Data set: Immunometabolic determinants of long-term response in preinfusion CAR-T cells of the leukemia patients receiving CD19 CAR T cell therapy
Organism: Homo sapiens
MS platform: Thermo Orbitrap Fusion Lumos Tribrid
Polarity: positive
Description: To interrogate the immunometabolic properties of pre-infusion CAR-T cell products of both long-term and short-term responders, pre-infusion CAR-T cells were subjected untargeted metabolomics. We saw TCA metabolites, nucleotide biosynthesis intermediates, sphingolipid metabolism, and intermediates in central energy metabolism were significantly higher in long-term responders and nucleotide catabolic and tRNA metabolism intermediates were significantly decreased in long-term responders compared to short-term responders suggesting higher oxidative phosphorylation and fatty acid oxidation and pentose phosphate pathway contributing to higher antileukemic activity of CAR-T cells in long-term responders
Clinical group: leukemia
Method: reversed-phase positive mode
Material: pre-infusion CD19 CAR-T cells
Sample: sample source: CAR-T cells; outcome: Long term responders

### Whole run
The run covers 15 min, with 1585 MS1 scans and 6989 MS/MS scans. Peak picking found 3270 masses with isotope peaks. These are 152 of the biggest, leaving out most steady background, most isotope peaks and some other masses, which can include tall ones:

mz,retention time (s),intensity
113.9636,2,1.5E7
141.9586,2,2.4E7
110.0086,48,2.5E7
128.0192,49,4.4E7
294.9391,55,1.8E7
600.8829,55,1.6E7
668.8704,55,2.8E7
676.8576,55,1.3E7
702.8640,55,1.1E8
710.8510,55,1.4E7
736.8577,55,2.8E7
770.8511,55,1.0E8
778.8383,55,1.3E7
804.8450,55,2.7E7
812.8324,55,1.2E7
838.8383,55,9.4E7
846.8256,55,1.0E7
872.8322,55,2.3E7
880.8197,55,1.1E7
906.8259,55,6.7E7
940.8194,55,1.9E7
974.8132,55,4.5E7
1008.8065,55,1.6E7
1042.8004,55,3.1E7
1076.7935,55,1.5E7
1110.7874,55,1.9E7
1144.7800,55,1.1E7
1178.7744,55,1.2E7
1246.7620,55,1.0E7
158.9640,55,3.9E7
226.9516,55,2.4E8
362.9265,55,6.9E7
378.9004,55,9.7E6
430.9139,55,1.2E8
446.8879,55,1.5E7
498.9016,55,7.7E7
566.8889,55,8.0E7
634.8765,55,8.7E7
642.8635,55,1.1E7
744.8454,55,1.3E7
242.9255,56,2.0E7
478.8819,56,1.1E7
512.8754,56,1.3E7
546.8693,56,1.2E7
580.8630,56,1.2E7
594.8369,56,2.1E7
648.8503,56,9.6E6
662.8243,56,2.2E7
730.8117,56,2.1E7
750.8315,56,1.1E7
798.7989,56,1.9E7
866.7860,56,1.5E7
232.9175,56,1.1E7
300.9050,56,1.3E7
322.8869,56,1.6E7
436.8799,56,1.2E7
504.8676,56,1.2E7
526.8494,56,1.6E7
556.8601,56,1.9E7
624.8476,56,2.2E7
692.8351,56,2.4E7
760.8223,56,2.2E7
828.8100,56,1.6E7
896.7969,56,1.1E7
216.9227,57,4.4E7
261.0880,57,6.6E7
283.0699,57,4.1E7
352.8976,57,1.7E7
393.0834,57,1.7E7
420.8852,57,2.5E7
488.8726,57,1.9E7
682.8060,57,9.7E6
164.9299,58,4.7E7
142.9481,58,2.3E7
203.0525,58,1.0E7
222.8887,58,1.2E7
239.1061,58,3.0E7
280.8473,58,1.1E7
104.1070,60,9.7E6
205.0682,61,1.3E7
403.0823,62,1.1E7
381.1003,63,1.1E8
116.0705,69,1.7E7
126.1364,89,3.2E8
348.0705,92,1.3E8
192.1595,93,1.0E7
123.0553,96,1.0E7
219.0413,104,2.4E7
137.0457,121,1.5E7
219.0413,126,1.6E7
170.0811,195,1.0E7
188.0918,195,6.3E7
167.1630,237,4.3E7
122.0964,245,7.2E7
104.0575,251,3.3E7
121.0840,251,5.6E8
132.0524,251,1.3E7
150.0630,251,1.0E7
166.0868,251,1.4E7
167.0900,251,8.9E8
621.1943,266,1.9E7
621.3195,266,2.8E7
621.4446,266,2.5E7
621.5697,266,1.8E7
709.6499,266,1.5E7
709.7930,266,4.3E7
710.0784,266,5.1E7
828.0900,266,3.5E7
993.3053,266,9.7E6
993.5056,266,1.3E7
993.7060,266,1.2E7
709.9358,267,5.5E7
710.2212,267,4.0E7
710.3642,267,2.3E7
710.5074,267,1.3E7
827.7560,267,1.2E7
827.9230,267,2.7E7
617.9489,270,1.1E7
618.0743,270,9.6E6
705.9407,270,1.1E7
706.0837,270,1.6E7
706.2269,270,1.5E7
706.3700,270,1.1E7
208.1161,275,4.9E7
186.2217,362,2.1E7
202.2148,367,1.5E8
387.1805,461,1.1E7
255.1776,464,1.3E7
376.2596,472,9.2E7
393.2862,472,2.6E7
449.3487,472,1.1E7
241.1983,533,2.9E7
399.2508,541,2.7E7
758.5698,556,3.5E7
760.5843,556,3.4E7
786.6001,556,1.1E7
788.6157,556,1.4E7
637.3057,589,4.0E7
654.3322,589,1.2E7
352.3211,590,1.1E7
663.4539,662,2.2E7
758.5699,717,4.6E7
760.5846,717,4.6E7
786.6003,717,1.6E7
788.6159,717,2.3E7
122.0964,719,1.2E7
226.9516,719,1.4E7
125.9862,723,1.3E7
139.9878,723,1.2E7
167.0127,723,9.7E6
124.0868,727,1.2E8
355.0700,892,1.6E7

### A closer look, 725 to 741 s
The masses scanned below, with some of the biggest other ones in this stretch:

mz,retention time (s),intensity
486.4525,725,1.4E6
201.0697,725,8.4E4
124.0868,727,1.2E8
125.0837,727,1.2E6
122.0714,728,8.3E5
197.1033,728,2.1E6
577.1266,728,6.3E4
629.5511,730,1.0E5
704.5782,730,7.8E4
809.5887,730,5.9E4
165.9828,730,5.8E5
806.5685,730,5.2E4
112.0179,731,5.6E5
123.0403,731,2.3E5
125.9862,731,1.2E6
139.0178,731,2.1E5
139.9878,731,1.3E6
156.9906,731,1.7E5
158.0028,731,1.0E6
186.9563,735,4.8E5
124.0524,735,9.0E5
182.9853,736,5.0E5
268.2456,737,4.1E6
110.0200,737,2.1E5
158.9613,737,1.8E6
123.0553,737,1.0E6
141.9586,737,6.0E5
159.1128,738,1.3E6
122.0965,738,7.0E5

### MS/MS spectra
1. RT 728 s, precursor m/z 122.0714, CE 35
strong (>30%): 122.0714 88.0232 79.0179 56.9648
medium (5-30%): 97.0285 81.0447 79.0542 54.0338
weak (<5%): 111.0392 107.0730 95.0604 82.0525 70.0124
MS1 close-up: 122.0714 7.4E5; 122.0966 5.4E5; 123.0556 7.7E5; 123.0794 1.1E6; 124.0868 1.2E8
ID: Ion formula probably C6H8N3+. A better scan would help confirm this. Much of the strong signal is not assigned to this ion.

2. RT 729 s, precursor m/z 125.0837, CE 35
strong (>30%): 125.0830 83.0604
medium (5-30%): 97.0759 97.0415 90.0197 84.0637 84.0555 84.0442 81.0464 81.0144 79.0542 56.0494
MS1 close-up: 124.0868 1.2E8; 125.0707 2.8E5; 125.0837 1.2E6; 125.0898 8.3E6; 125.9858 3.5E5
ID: By mass alone: 97.0759 C5H9N2+, 84.0555 C3H6N3+, 84.0442 C4H6NO+, 83.0604 C4H7N2+, 79.0542 C6H7+, 56.0494 C3H6N+. Often a marker: 84.0442 (glutamate or glutamine fragment); isomers are possible. The spectrum may be mixed.

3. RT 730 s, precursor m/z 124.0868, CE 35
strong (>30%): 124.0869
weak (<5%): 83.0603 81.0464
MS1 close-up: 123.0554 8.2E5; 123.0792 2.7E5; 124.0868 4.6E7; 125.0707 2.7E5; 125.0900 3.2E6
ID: Composition C6H10N3+; not identified further. A better scan would help confirm this.
Assigned peaks: m/z 124.0869 C6H10N3+ (precursor); m/z 83.0603 C4H7N2+ (loss of C2H3N)

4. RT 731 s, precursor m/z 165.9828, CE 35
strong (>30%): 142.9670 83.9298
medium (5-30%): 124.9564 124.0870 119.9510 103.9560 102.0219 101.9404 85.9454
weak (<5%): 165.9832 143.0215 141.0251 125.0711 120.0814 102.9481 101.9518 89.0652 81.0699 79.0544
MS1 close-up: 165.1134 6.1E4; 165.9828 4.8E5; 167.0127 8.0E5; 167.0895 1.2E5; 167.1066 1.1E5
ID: Likely inorganic or metal-containing ion.

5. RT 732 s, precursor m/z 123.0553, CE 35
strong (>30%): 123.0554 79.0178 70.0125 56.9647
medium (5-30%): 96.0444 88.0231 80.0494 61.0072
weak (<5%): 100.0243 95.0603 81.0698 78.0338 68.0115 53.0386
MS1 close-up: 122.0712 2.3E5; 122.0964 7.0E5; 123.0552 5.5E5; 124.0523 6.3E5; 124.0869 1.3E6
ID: [M+H]+ of C6H6N2O, probably Nicotinamide, NC(=O)c1cccnc1.

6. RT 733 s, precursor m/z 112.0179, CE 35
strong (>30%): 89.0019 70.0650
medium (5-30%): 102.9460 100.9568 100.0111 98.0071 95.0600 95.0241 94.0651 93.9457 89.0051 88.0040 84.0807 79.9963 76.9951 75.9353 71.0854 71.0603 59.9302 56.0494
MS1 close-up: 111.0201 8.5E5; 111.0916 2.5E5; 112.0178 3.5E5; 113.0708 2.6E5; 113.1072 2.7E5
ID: No confident match or formula. The spectrum may be mixed.

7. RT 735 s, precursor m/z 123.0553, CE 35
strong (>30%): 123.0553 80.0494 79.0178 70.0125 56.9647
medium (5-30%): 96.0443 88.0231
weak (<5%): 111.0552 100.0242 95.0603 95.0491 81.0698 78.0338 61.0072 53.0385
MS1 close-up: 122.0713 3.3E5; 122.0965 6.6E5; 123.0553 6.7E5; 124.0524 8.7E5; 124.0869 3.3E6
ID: [M+H]+ of C6H6N2O, probably Nicotinamide, NC(=O)c1cccnc1. Likely class: Pyridines and derivatives.
Possible structures for C6H6N2O [M+H]+ (probability): Nicotinamide, NC(=O)c1cccnc1 0.74; other 0.26
Assigned peaks: m/z 123.0553 C6H7N2O+ (precursor); m/z 96.0443 C5H6NO+ (loss of HCN); m/z 80.0494 C5H6N+ (loss of HNCO); m/z 79.0178 C5H3O+ (loss of CH4N2); m/z 78.0338 C5H4N+ (loss of CH3NO); m/z 53.0385 C4H5+ (loss of C2H2N2O)

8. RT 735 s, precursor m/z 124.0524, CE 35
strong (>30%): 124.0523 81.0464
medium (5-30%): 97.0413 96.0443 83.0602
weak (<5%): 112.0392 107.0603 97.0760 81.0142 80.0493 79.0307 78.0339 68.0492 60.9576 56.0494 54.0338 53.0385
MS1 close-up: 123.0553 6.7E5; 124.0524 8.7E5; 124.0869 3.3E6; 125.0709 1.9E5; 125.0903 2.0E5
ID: Losses from the precursor: HNCO to 81.0464. By mass alone: 96.0443 C5H6NO+, 80.0493 C5H6N+, 56.0494 C3H6N+, 54.0338 C3H4N+, 53.0385 C4H5+. Tentative formulas, best first: C3H11NO2P+, score 0.14. The spectrum may be mixed.

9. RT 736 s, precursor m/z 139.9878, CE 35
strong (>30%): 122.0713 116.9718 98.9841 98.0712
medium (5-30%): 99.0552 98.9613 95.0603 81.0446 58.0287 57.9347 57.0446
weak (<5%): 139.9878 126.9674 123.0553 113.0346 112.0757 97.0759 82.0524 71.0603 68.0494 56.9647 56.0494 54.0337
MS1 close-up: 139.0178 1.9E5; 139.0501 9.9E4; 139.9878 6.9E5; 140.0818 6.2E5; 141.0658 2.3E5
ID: Likely inorganic or metal-containing ion. A better scan would help confirm this. The spectrum may be mixed.

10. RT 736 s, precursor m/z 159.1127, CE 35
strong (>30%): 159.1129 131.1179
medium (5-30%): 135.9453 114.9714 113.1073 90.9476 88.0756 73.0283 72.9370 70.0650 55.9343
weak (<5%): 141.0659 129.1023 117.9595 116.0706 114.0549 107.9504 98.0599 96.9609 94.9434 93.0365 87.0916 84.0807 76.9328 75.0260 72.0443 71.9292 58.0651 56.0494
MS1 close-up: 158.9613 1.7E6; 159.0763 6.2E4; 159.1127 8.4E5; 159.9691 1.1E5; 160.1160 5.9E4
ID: [M+H]+ of C7H14N2O2, probably 4-(2-hydroxyethyl)piperazine-1-carbaldehyde, O=CN1CCN(CCO)CC1. Likely class: Diazinanes. The spectrum may be mixed.
Possible structures for C7H14N2O2 [M+H]+ (probability): 4-(2-hydroxyethyl)piperazine-1-carbaldehyde, O=CN1CCN(CCO)CC1 0.71; 1-(2-hydroxyethyl)-3-methylpiperazin-2-one, CC1NCCN(CCO)C1=O 0.03; other 0.26
Assigned peaks: m/z 159.1129 C7H15N2O2+ (precursor); m/z 131.1179 C6H15N2O+ (loss of CO); m/z 113.1073 C6H13N2+ (loss of CH2O2); m/z 98.0599 C5H8NO+ (loss of C2H7NO); m/z 88.0756 C4H10NO+ (loss of C3H5NO); m/z 73.0283 C3H5O2+ (loss of C4H10N2); m/z 70.0650 C4H8N+ (loss of C3H7NO2)

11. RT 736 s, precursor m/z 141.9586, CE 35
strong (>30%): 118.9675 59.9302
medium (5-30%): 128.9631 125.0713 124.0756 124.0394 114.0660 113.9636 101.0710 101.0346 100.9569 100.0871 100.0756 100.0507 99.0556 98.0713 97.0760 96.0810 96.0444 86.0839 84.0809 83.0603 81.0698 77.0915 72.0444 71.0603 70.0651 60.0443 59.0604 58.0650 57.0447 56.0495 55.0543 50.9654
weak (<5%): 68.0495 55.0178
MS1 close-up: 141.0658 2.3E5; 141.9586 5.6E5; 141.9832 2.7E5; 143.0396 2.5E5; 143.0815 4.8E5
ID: Likely inorganic or metal-containing ion. A better scan would help confirm this.

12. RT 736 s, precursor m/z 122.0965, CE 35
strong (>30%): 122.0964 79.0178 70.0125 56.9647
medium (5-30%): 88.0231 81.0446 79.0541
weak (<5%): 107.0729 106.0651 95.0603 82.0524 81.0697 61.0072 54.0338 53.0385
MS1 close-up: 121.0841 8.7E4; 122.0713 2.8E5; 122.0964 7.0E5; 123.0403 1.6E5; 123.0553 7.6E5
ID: Composition C8H12N+; not identified further. Much of the strong signal is not assigned to this ion.

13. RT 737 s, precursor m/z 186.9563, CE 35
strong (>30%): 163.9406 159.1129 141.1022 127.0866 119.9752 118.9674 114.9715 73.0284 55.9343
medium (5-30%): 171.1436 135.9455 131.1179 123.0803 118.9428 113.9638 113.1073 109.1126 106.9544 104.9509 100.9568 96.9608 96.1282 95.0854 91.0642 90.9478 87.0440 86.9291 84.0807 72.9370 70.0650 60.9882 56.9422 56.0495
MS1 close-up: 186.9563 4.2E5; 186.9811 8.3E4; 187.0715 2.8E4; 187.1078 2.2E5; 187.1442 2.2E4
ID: Likely inorganic or metal-containing ion.

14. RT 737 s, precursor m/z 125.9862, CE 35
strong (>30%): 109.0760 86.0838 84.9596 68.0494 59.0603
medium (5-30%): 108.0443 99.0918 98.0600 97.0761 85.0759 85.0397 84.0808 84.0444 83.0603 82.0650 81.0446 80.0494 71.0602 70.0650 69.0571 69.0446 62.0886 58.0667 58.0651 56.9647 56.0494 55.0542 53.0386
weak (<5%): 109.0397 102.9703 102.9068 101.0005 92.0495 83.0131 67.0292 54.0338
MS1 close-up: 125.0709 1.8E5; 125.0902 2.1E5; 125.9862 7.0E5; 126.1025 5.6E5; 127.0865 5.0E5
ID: Unassigned. The spectrum may be mixed.

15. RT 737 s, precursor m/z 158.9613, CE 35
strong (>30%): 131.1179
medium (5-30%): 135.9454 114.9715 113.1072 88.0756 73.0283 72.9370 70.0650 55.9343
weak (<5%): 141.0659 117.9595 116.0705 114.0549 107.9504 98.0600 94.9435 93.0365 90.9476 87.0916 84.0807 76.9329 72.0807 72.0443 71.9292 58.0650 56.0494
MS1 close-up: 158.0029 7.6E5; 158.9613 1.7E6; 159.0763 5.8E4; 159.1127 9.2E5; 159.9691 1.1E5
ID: Likely salt cluster ion. A better scan would help confirm this.

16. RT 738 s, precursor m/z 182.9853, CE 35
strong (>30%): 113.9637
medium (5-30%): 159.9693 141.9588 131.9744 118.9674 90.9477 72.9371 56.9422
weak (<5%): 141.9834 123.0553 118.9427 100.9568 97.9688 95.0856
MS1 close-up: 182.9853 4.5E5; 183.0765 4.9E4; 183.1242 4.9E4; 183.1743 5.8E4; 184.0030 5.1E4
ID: Likely inorganic or metal-containing ion.

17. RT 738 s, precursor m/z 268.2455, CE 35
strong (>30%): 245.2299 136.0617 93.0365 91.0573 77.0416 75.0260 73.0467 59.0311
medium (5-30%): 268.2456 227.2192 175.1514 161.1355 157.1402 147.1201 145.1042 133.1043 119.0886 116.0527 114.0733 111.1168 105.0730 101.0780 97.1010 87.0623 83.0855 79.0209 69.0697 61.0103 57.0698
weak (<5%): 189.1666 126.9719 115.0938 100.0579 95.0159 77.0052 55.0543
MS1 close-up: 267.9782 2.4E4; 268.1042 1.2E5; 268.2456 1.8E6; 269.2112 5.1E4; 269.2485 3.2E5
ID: By mass alone: 57.0698 C4H9+.

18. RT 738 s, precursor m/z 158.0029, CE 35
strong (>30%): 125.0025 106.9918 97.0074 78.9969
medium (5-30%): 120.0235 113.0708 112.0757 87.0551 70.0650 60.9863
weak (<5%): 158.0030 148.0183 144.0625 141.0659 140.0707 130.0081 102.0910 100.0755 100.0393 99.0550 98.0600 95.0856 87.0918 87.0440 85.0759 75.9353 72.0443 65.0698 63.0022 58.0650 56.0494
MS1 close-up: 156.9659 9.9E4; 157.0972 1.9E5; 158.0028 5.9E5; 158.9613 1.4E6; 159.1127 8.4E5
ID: Not annotated.

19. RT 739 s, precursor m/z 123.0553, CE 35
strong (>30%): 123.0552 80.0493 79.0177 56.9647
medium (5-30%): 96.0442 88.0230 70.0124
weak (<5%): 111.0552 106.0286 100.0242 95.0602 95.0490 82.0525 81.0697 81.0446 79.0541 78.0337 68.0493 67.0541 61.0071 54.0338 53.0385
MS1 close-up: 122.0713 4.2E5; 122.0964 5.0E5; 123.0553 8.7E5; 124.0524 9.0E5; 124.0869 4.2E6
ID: [M+H]+ of C6H6N2O, probably Nicotinamide, NC(=O)c1cccnc1.
Possible structures for C6H6N2O [M+H]+ (probability): Nicotinamide, NC(=O)c1cccnc1 0.74; other 0.26
Assigned peaks: m/z 123.0552 C6H7N2O+ (precursor); m/z 96.0442 C5H6NO+ (loss of HCN); m/z 95.0602 C5H7N2+ (loss of CO); m/z 80.0493 C5H6N+ (loss of HNCO); m/z 79.0177 C5H3O+ (loss of CH4N2); m/z 78.0337 C5H4N+ (loss of CH3NO); m/z 53.0385 C4H5+ (loss of C2H2N2O)

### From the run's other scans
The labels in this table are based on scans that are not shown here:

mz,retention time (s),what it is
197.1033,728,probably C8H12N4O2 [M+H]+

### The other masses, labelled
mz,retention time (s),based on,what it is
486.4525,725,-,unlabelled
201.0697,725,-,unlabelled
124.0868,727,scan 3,probably C6H10N3+
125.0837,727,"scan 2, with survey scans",probably an isotope peak of 124.0868
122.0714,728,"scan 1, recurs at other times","tentatively C6H8N3+ (the spectrum may be mixed) (perhaps background, or a peak's tail)"
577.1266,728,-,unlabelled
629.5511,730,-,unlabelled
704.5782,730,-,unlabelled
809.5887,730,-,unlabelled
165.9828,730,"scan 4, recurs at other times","probably an inorganic or metal-containing ion (perhaps background, or a peak's tail)"
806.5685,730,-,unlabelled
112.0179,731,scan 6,unlabelled
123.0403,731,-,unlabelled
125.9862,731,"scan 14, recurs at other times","unlabelled (perhaps background, or a peak's tail)"
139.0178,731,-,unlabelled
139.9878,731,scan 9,probably an inorganic or metal-containing ion
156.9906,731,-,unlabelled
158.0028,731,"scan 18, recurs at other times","unlabelled (perhaps background, or a peak's tail)"
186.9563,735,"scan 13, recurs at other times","probably an inorganic or metal-containing ion (perhaps background, or a peak's tail)"
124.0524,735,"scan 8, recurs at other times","unlabelled (perhaps background, or a peak's tail)"
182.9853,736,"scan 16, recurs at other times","probably an inorganic or metal-containing ion (perhaps background, or a peak's tail)"
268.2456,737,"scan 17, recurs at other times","unlabelled (perhaps background, or a peak's tail)"
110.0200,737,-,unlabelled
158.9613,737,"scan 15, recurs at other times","probably a salt cluster ion (perhaps background, or a peak's tail)"
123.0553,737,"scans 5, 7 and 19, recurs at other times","likely Nicotinamide, C6H6N2O [M+H]+ (perhaps background, or a peak's tail)"
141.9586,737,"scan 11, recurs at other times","probably an inorganic or metal-containing ion (perhaps background, or a peak's tail)"
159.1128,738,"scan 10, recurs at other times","likely 4-(2-hydroxyethyl)piperazine-1-carbaldehyde, C7H14N2O2 [M+H]+ (the spectrum may be mixed), usually a lab contaminant (perhaps background, or a peak's tail)"
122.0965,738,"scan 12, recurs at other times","probably C8H12N+ (the spectrum may be mixed) (perhaps background, or a peak's tail)"